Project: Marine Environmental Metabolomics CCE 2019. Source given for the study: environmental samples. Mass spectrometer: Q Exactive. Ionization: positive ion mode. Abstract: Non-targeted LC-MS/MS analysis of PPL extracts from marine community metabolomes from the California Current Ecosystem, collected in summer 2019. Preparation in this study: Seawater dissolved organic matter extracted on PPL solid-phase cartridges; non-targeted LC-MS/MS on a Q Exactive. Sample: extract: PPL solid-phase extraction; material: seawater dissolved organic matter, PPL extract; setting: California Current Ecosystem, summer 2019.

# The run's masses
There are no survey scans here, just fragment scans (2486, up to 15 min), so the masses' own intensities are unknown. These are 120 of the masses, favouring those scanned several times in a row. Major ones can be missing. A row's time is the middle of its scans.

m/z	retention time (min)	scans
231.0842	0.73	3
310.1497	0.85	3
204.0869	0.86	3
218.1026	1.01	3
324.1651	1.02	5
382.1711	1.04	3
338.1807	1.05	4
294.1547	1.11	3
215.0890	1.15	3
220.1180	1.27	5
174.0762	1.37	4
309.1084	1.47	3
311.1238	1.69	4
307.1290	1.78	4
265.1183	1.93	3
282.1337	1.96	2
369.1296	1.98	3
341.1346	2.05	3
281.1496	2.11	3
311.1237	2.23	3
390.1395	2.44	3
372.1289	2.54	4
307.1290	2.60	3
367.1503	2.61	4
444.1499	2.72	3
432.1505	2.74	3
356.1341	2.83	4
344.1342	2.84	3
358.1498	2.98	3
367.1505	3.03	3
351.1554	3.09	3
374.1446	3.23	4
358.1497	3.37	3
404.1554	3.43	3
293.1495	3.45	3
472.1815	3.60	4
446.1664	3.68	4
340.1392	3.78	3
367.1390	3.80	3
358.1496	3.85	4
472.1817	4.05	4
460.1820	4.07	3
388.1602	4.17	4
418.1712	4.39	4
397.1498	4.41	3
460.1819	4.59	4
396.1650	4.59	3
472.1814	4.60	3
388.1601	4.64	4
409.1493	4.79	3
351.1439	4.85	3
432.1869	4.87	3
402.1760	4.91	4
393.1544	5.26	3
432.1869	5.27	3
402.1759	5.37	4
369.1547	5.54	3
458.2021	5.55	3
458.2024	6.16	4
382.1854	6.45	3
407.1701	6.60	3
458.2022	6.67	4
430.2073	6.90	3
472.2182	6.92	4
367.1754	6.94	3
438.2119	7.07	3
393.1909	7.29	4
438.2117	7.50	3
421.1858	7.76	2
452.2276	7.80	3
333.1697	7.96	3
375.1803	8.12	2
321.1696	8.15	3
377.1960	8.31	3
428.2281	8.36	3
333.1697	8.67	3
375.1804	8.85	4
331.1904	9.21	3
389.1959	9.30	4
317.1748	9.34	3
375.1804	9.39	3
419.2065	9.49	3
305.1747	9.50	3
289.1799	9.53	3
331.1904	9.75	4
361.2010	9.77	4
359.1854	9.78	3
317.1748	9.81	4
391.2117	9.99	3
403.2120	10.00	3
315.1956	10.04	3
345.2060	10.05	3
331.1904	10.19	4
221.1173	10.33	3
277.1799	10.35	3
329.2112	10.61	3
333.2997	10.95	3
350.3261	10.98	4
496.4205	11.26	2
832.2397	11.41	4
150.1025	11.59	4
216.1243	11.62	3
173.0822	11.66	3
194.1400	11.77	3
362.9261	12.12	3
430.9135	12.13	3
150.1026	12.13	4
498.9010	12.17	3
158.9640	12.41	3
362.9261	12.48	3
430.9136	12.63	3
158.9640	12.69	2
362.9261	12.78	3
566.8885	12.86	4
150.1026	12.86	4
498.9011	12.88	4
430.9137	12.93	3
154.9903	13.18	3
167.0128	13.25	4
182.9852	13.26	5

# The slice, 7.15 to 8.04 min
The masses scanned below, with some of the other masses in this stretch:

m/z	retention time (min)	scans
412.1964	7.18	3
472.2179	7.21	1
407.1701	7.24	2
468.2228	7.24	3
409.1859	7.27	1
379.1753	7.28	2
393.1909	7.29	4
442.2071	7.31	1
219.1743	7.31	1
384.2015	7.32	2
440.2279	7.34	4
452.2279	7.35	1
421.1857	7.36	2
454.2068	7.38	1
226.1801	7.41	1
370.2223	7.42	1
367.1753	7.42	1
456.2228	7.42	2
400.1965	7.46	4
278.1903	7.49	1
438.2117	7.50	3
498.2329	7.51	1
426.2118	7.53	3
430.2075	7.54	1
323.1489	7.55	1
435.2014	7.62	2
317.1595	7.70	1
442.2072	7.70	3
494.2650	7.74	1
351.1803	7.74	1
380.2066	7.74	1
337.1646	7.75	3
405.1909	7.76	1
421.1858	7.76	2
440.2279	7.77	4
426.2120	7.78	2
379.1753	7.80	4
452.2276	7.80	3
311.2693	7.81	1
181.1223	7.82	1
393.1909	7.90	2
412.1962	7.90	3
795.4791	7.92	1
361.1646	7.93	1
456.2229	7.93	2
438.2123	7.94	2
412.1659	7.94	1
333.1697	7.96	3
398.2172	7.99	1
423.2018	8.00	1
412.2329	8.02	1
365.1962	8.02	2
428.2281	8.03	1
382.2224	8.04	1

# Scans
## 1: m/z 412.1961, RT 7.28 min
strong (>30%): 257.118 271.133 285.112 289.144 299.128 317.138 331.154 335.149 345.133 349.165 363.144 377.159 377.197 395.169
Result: Likely formula C20H26O8 ([M+NH4]+, ion C20H30NO8+).
Fragment ions: 363.144 = C19H23O7+; 349.165 = C19H25O6+ (loss of CH5NO2); 345.133 = C19H21O6+; 335.149 = C18H23O6+ (loss of C2H7NO2); 331.154 = C19H23O5+; 317.138 = C18H21O5+; 299.128 = C18H19O4+; 289.144 = C17H21O4+; 285.112 = C17H17O4+; 271.133 = C17H19O3+

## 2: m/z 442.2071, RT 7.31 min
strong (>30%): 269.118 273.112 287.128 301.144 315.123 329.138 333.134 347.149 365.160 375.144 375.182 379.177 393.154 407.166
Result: Likely formula C21H28O9 ([M+NH4]+, ion C21H32NO9+).
Fragment ions: 379.177 = C20H27O7+ (loss of CH5NO2); 375.144 = C20H23O7+; 365.160 = C19H25O7+ (loss of C2H7NO2); 347.149 = C19H23O6+; 333.134 = C18H21O6+; 329.138 = C19H21O5+; 315.123 = C18H19O5+; 301.144 = C18H21O4+

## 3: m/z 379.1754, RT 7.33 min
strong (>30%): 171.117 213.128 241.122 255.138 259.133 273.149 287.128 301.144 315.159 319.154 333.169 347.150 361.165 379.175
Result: Likely formula C20H26O7 ([M+H]+, ion C20H27O7+).
Fragment ions: 379.175 = C20H27O7+ precursor; 361.165 = C20H25O6+ (loss of H2O); 347.150 = C19H23O6+ (loss of CH4O); 319.154 = C18H23O5+ (loss of C2H4O2); 315.159 = C19H23O4+ (loss of CH2O2 + H2O); 301.144 = C18H21O4+ (loss of C2H6O3); 287.128 = C17H19O4+ (loss of C3H8O3); 273.149 = C17H21O3+; 259.133 = C16H19O3+; 241.122 = C16H17O2+; 213.128 = C15H17O+; 171.117 = C13H15+

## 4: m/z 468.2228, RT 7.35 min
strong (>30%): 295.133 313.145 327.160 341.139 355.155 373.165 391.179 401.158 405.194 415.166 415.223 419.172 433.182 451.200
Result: Likely formula C23H30O9 ([M+NH4]+, ion C23H34NO9+).
Fragment ions: 419.172 = C22H27O8+; 405.194 = C22H29O7+ (loss of CH5NO2); 373.165 = C21H25O6+; 355.155 = C21H23O5+; 341.139 = C20H21O5+; 327.160 = C20H23O4+

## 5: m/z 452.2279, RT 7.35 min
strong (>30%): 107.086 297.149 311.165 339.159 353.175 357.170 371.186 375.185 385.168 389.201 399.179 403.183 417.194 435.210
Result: Likely formula C23H30O8 ([M+NH4]+, ion C23H34NO8+).

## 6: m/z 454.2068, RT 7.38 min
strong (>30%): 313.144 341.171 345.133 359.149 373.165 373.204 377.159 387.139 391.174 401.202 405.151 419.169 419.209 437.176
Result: Composition C22H32NO9+; not identified further.
Fragment ions: 377.159 = C20H25O7+ (loss of C2H7NO2); 373.165 = C21H25O6+; 359.149 = C20H23O6+; 345.133 = C19H21O6+; 313.144 = C19H21O4+

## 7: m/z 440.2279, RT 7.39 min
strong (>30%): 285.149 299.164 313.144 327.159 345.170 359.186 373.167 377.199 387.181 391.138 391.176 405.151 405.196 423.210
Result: Likely formula C22H30O8 ([M+NH4]+, ion C22H34NO8+).

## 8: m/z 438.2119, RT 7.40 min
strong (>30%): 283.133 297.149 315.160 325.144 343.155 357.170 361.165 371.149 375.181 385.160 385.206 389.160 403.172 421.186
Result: Likely formula C22H28O8 ([M+NH4]+, ion C22H32NO8+). Likely class: Prenol lipids.
Fragment ions: 421.186 = C22H29O8+ (loss of NH3); 389.160 = C21H25O7+; 375.181 = C21H27O6+ (loss of CH5NO2); 371.149 = C21H23O6+; 361.165 = C20H25O6+ (loss of C2H7NO2); 357.170 = C21H25O5+; 343.155 = C20H23O5+; 325.144 = C20H21O4+; 315.160 = C19H23O4+; 297.149 = C19H21O3+

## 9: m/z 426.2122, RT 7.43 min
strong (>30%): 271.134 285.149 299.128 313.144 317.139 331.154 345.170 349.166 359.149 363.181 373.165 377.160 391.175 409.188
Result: Likely formula C21H28O8 ([M+NH4]+, ion C21H32NO8+).
Fragment ions: 409.188 = C21H29O8+ (loss of NH3); 377.160 = C20H25O7+; 373.165 = C21H25O6+ (loss of 2 H2O + NH3); 363.181 = C20H27O6+ (loss of CH5NO2); 359.149 = C20H23O6+; 349.166 = C19H25O6+ (loss of C2H7NO2); 345.170 = C20H25O5+; 331.154 = C19H23O5+; 317.139 = C18H21O5+; 313.144 = C19H21O4+; 299.128 = C18H19O4+; 285.149 = C18H21O3+

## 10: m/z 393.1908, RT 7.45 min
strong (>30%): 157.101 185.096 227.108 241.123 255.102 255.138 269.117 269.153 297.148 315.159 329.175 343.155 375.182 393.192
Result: Likely formula C21H28O7 ([M+H]+, ion C21H29O7+).
Fragment ions: 393.192 = C21H29O7+ precursor; 375.182 = C21H27O6+ (loss of H2O); 343.155 = C20H23O5+; 329.175 = C20H25O4+ (loss of CH2O2 + H2O); 315.159 = C19H23O4+ (loss of C2H6O3); 297.148 = C19H21O3+; 241.123 = C16H17O2+; 227.108 = C15H15O2+; 185.096 = C13H13O+

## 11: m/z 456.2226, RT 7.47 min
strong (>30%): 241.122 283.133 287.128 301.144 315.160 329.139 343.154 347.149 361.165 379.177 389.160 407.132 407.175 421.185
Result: Composition C22H34NO9+; not identified further.
Fragment ions: 389.160 = C21H25O7+; 379.177 = C20H27O7+ (loss of C2H7NO2); 361.165 = C20H25O6+; 347.149 = C19H23O6+; 343.154 = C20H23O5+; 329.139 = C19H21O5+; 315.160 = C19H23O4+; 241.122 = C16H17O2+

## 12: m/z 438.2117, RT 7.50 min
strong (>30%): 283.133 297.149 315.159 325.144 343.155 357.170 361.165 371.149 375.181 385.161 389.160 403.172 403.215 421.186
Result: Likely formula C22H28O8 ([M+NH4]+, ion C22H32NO8+).
Fragment ions: 421.186 = C22H29O8+ (loss of NH3); 389.160 = C21H25O7+; 375.181 = C21H27O6+ (loss of CH5NO2); 371.149 = C21H23O6+; 361.165 = C20H25O6+ (loss of C2H7NO2); 357.170 = C21H25O5+; 343.155 = C20H23O5+; 325.144 = C20H21O4+; 315.159 = C19H23O4+; 297.149 = C19H21O3+

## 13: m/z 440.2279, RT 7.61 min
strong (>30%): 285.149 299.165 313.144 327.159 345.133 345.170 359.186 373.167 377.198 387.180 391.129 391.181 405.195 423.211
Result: Likely formula C22H30O8 ([M+NH4]+, ion C22H34NO8+).

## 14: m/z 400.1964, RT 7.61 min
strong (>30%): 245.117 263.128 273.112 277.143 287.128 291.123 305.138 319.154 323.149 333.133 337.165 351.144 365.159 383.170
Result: Likely formula C19H26O8 ([M+NH4]+, ion C19H30NO8+).
Fragment ions: 383.170 = C19H27O8+ (loss of NH3); 337.165 = C18H25O6+ (loss of CH5NO2); 333.133 = C18H21O6+; 323.149 = C17H23O6+ (loss of C2H7NO2); 319.154 = C18H23O5+; 305.138 = C17H21O5+; 291.123 = C16H19O5+; 287.128 = C17H19O4+; 277.143 = C16H21O4+; 273.112 = C16H17O4+; 263.128 = C15H19O4+

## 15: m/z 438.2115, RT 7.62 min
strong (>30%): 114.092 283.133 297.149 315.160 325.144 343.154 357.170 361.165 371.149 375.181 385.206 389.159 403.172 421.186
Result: Composition C22H32NO8+; not identified further. Likely class: Prenol lipids.
Fragment ions: 421.186 = C22H29O8+ (loss of NH3); 389.159 = C21H25O7+; 375.181 = C21H27O6+ (loss of CH5NO2); 371.149 = C21H23O6+; 361.165 = C20H25O6+ (loss of C2H7NO2); 357.170 = C21H25O5+; 343.154 = C20H23O5+; 325.144 = C20H21O4+; 315.160 = C19H23O4+; 297.149 = C19H21O3+

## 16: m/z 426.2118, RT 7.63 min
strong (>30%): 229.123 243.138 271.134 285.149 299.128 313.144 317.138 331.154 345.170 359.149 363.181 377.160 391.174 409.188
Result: Likely formula C21H28O8 ([M+NH4]+, ion C21H32NO8+).
Fragment ions: 409.188 = C21H29O8+ (loss of NH3); 377.160 = C20H25O7+; 363.181 = C20H27O6+ (loss of CH5NO2); 359.149 = C20H23O6+; 345.170 = C20H25O5+; 331.154 = C19H23O5+; 317.138 = C18H21O5+; 313.144 = C19H21O4+; 299.128 = C18H19O4+; 285.149 = C18H21O3+; 243.138 = C16H19O2+; 229.123 = C15H17O2+

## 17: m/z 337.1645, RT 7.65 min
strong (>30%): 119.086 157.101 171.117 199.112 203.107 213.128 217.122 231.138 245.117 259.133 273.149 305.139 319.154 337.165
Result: Likely formula C18H24O6 ([M+H]+, ion C18H25O6+).
Fragment ions: 337.165 = C18H25O6+ precursor; 319.154 = C18H23O5+ (loss of H2O); 305.139 = C17H21O5+ (loss of CH4O); 273.149 = C17H21O3+ (loss of CH2O2 + H2O); 245.117 = C15H17O3+ (loss of C3H8O3); 231.138 = C15H19O2+; 217.122 = C14H17O2+; 213.128 = C15H17O+; 203.107 = C13H15O2+; 199.112 = C14H15O+; 171.117 = C13H15+; 119.086 = C9H11+

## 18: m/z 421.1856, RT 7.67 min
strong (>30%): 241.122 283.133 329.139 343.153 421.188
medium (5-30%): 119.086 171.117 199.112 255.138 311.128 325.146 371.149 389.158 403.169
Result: Likely formula C22H28O8 ([M+H]+, ion C22H29O8+).
Fragment ions: 421.188 = C22H29O8+ precursor; 371.149 = C21H23O6+; 329.139 = C19H21O5+ (loss of C3H8O3); 311.128 = C19H19O4+; 283.133 = C18H19O3+; 255.138 = C17H19O2+; 241.122 = C16H17O2+; 199.112 = C14H15O+; 171.117 = C13H15+; 119.086 = C9H11+

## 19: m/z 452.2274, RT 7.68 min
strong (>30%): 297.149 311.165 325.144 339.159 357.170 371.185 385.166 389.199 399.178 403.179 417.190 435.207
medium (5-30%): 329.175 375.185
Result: Likely formula C23H30O8 ([M+NH4]+, ion C23H34NO8+).
Fragment ions: 385.166 = C22H25O6+; 371.185 = C22H27O5+; 357.170 = C21H25O5+; 339.159 = C21H23O4+; 329.175 = C20H25O4+; 325.144 = C20H21O4+; 311.165 = C20H23O3+

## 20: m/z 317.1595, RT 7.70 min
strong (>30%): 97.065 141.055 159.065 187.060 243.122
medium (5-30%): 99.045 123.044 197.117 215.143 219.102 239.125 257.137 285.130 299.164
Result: Likely formula C15H24O7 ([M+H]+, ion C15H25O7+).
Fragment ions: 219.102 = C13H15O3+; 197.117 = C11H17O3+; 187.060 = C8H11O5+; 159.065 = C7H11O4+; 141.055 = C7H9O3+; 123.044 = C7H7O2+; 99.045 = C5H7O2+; 97.065 = C6H9O+

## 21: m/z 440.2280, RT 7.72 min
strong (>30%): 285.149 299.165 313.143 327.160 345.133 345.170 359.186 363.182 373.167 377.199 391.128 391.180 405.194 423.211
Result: Likely formula C22H30O8 ([M+NH4]+, ion C22H34NO8+).

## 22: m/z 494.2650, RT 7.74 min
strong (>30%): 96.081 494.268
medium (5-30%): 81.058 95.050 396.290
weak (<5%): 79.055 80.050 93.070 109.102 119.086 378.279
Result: Precursor loses H3PO4 to 396.290. Low-mass fragments fit 96.081 C6H10N+, 95.050 C6H7O+. Formula candidates: C28H36N3O5+ 0.44.

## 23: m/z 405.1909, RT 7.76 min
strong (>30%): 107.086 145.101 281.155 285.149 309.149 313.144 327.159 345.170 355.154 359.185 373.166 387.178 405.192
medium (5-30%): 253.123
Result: Composition C22H29O7+; not identified further. Likely class: Prenol lipids.
Fragment ions: 405.192 = C22H29O7+ precursor; 373.166 = C21H25O6+ (loss of CH4O); 355.154 = C21H23O5+; 345.170 = C20H25O5+ (loss of C2H4O2); 327.159 = C20H23O4+ (loss of C2H6O3); 313.144 = C19H21O4+ (loss of C3H8O3); 309.149 = C20H21O3+; 285.149 = C18H21O3+; 281.155 = C19H21O2+; 253.123 = C17H17O2+; 145.101 = C11H13+; 107.086 = C8H11+

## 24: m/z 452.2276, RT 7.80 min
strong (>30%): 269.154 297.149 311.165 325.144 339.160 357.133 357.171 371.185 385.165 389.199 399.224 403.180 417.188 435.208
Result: Likely formula C23H30O8 ([M+NH4]+, ion C23H34NO8+).
Fragment ions: 385.165 = C22H25O6+; 371.185 = C22H27O5+; 357.171 = C21H25O5+; 339.160 = C21H23O4+; 325.144 = C20H21O4+; 311.165 = C20H23O3+; 269.154 = C18H21O2+

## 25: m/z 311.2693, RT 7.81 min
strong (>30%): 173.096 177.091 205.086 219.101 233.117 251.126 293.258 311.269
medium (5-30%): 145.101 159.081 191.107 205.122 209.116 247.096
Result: Composition C18H35N2O2+; not identified further. A better scan would help confirm this.

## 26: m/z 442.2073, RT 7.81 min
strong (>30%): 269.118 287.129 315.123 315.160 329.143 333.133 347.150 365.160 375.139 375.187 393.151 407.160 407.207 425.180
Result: Tentative composition C21H32NO9+. Another ion of the same compound would help confirm this.
Fragment ions: 425.180 = C21H29O9+ (loss of NH3); 365.160 = C19H25O7+ (loss of C2H7NO2); 347.150 = C19H23O6+; 333.133 = C18H21O6+; 315.160 = C19H23O4+; 315.123 = C18H19O5+

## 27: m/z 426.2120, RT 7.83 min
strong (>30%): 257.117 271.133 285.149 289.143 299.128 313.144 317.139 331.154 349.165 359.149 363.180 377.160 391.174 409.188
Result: Likely formula C21H28O8 ([M+NH4]+, ion C21H32NO8+).
Fragment ions: 409.188 = C21H29O8+ (loss of NH3); 377.160 = C20H25O7+; 363.180 = C20H27O6+ (loss of CH5NO2); 359.149 = C20H23O6+; 349.165 = C19H25O6+ (loss of C2H7NO2); 331.154 = C19H23O5+; 317.139 = C18H21O5+; 313.144 = C19H21O4+; 299.128 = C18H19O4+; 289.143 = C17H21O4+; 285.149 = C18H21O3+

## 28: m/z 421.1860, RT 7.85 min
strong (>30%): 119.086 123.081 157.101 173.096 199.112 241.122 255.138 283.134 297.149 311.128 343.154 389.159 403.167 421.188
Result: Likely formula C22H28O8 ([M+H]+, ion C22H29O8+). A better scan would help confirm this.
Fragment ions: 421.188 = C22H29O8+ precursor; 343.154 = C20H23O5+ (loss of C2H6O3); 311.128 = C19H19O4+; 297.149 = C19H21O3+; 283.134 = C18H19O3+; 241.122 = C16H17O2+; 199.112 = C14H15O+; 123.081 = C8H11O+; 119.086 = C9H11+

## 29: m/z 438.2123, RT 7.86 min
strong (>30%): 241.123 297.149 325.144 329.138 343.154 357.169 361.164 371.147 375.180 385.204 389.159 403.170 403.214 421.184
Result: Likely formula C22H28O8 ([M+NH4]+, ion C22H32NO8+). Likely class: Prenol lipids.
Fragment ions: 389.159 = C21H25O7+; 375.180 = C21H27O6+ (loss of CH5NO2); 361.164 = C20H25O6+ (loss of C2H7NO2); 343.154 = C20H23O5+; 329.138 = C19H21O5+; 325.144 = C20H21O4+; 297.149 = C19H21O3+; 241.123 = C16H17O2+

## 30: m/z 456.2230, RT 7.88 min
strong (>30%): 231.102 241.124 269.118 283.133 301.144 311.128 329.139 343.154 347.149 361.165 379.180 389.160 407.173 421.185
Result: Likely formula C22H30O9 ([M+NH4]+, ion C22H34NO9+).
Fragment ions: 389.160 = C21H25O7+; 361.165 = C20H25O6+; 347.149 = C19H23O6+; 329.139 = C19H21O5+; 311.128 = C19H19O4+; 241.124 = C16H17O2+; 231.102 = C14H15O3+

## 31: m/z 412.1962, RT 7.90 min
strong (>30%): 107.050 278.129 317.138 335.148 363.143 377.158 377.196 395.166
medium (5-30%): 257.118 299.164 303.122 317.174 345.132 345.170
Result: Composition C20H30NO8+; not identified further. A better scan would help confirm this.

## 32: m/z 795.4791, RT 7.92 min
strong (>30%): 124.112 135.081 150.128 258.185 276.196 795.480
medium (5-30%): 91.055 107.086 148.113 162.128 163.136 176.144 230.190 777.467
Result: Low-mass fragments fit 162.128 C11H16N+, 150.128 C10H16N+, 148.113 C10H14N+, 135.081 C9H11O+, 124.112 C8H14N+, 107.086 C8H11+, 91.055 C7H7+.

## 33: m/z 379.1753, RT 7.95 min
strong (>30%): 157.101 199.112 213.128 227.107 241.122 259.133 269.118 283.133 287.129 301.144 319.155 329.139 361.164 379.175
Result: Likely formula C20H26O7 ([M+H]+, ion C20H27O7+).
Fragment ions: 379.175 = C20H27O7+ precursor; 361.164 = C20H25O6+ (loss of H2O); 329.139 = C19H21O5+; 319.155 = C18H23O5+ (loss of C2H4O2); 301.144 = C18H21O4+ (loss of C2H6O3); 287.129 = C17H19O4+ (loss of C3H8O3); 283.133 = C18H19O3+; 269.118 = C17H17O3+; 227.107 = C15H15O2+; 213.128 = C15H17O+; 199.112 = C14H15O+

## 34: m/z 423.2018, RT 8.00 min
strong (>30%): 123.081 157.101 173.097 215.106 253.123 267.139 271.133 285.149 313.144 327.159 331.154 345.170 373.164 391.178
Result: Likely formula C22H30O8 ([M+H]+, ion C22H31O8+).
Fragment ions: 373.164 = C21H25O6+; 345.170 = C20H25O5+ (loss of C2H6O3); 327.159 = C20H23O4+; 313.144 = C19H21O4+; 285.149 = C18H21O3+; 215.106 = C14H15O2+; 123.081 = C8H11O+

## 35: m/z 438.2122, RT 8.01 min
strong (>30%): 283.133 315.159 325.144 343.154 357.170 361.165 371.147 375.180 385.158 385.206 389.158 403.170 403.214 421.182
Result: Likely formula C22H28O8 ([M+NH4]+, ion C22H32NO8+). Likely class: Prenol lipids.
Fragment ions: 375.180 = C21H27O6+ (loss of CH5NO2); 361.165 = C20H25O6+ (loss of C2H7NO2); 357.170 = C21H25O5+; 343.154 = C20H23O5+; 325.144 = C20H21O4+; 315.159 = C19H23O4+

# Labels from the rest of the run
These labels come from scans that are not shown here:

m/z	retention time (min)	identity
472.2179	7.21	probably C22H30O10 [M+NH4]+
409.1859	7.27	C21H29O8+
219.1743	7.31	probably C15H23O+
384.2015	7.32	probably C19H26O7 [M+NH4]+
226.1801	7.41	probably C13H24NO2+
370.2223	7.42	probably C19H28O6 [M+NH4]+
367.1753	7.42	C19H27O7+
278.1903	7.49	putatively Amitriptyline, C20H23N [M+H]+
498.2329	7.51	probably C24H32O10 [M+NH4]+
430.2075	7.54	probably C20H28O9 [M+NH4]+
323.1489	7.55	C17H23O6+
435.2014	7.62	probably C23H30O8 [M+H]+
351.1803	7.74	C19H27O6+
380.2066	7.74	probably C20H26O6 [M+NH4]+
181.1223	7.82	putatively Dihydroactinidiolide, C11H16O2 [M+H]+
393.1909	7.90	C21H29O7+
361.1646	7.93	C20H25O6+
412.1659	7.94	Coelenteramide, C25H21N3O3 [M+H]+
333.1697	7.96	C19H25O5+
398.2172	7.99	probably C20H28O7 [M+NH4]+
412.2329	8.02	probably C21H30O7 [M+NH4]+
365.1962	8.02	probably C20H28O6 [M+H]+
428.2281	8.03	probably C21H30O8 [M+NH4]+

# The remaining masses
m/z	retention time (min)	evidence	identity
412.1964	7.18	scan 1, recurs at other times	probably C20H26O8 [M+NH4]+ (perhaps background, or a peak's tail)
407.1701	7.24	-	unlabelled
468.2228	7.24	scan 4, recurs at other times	probably C23H30O9 [M+NH4]+ (perhaps background, or a peak's tail)
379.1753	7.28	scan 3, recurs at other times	probably C20H26O7 [M+H]+ (perhaps background, or a peak's tail)
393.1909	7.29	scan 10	probably C21H28O7 [M+H]+
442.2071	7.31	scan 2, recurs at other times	probably C21H28O9 [M+NH4]+ (perhaps background, or a peak's tail)
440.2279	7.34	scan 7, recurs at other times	probably C22H30O8 [M+NH4]+ (perhaps background, or a peak's tail)
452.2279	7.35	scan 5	probably C23H30O8 [M+NH4]+
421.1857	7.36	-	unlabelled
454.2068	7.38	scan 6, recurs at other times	C22H32NO9+ (perhaps background, or a peak's tail)
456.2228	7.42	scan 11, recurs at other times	C22H34NO9+ (perhaps background, or a peak's tail)
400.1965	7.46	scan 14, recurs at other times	probably C19H26O8 [M+NH4]+ (perhaps background, or a peak's tail)
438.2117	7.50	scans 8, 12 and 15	probably C22H28O8 [M+NH4]+
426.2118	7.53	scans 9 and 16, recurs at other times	probably C21H28O8 [M+NH4]+ (perhaps background, or a peak's tail)
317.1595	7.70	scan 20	probably C15H24O7 [M+H]+
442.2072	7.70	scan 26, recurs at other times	tentatively C21H32NO9+ (perhaps background, or a peak's tail)
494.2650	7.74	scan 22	unlabelled
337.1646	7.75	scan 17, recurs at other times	probably C18H24O6 [M+H]+ (perhaps background, or a peak's tail)
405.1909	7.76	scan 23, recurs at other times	C22H29O7+ (perhaps background, or a peak's tail)
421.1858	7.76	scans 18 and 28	probably C22H28O8 [M+H]+
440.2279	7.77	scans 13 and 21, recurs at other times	probably C22H30O8 [M+NH4]+ (perhaps background, or a peak's tail)
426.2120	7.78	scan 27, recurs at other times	probably C21H28O8 [M+NH4]+ (perhaps background, or a peak's tail)
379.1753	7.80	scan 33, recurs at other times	probably C20H26O7 [M+H]+ (perhaps background, or a peak's tail)
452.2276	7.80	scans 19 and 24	probably C23H30O8 [M+NH4]+
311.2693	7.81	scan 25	probably C18H35N2O2+
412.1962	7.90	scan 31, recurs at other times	probably C20H30NO8+ (perhaps background, or a peak's tail)
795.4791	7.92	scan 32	unlabelled
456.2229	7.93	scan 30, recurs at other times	probably C22H30O9 [M+NH4]+ (perhaps background, or a peak's tail)
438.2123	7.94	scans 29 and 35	probably C22H28O8 [M+NH4]+
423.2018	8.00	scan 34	probably C22H30O8 [M+H]+
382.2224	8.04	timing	probably [M+NH4]+ of the molecule that gives 365.1962 (C20H28O6)

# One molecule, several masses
- At 8.02 min, 2 masses probably come from one molecule, C20H28O6: 365.1962 [M+H]+ and 382.2224 [M+NH4]+.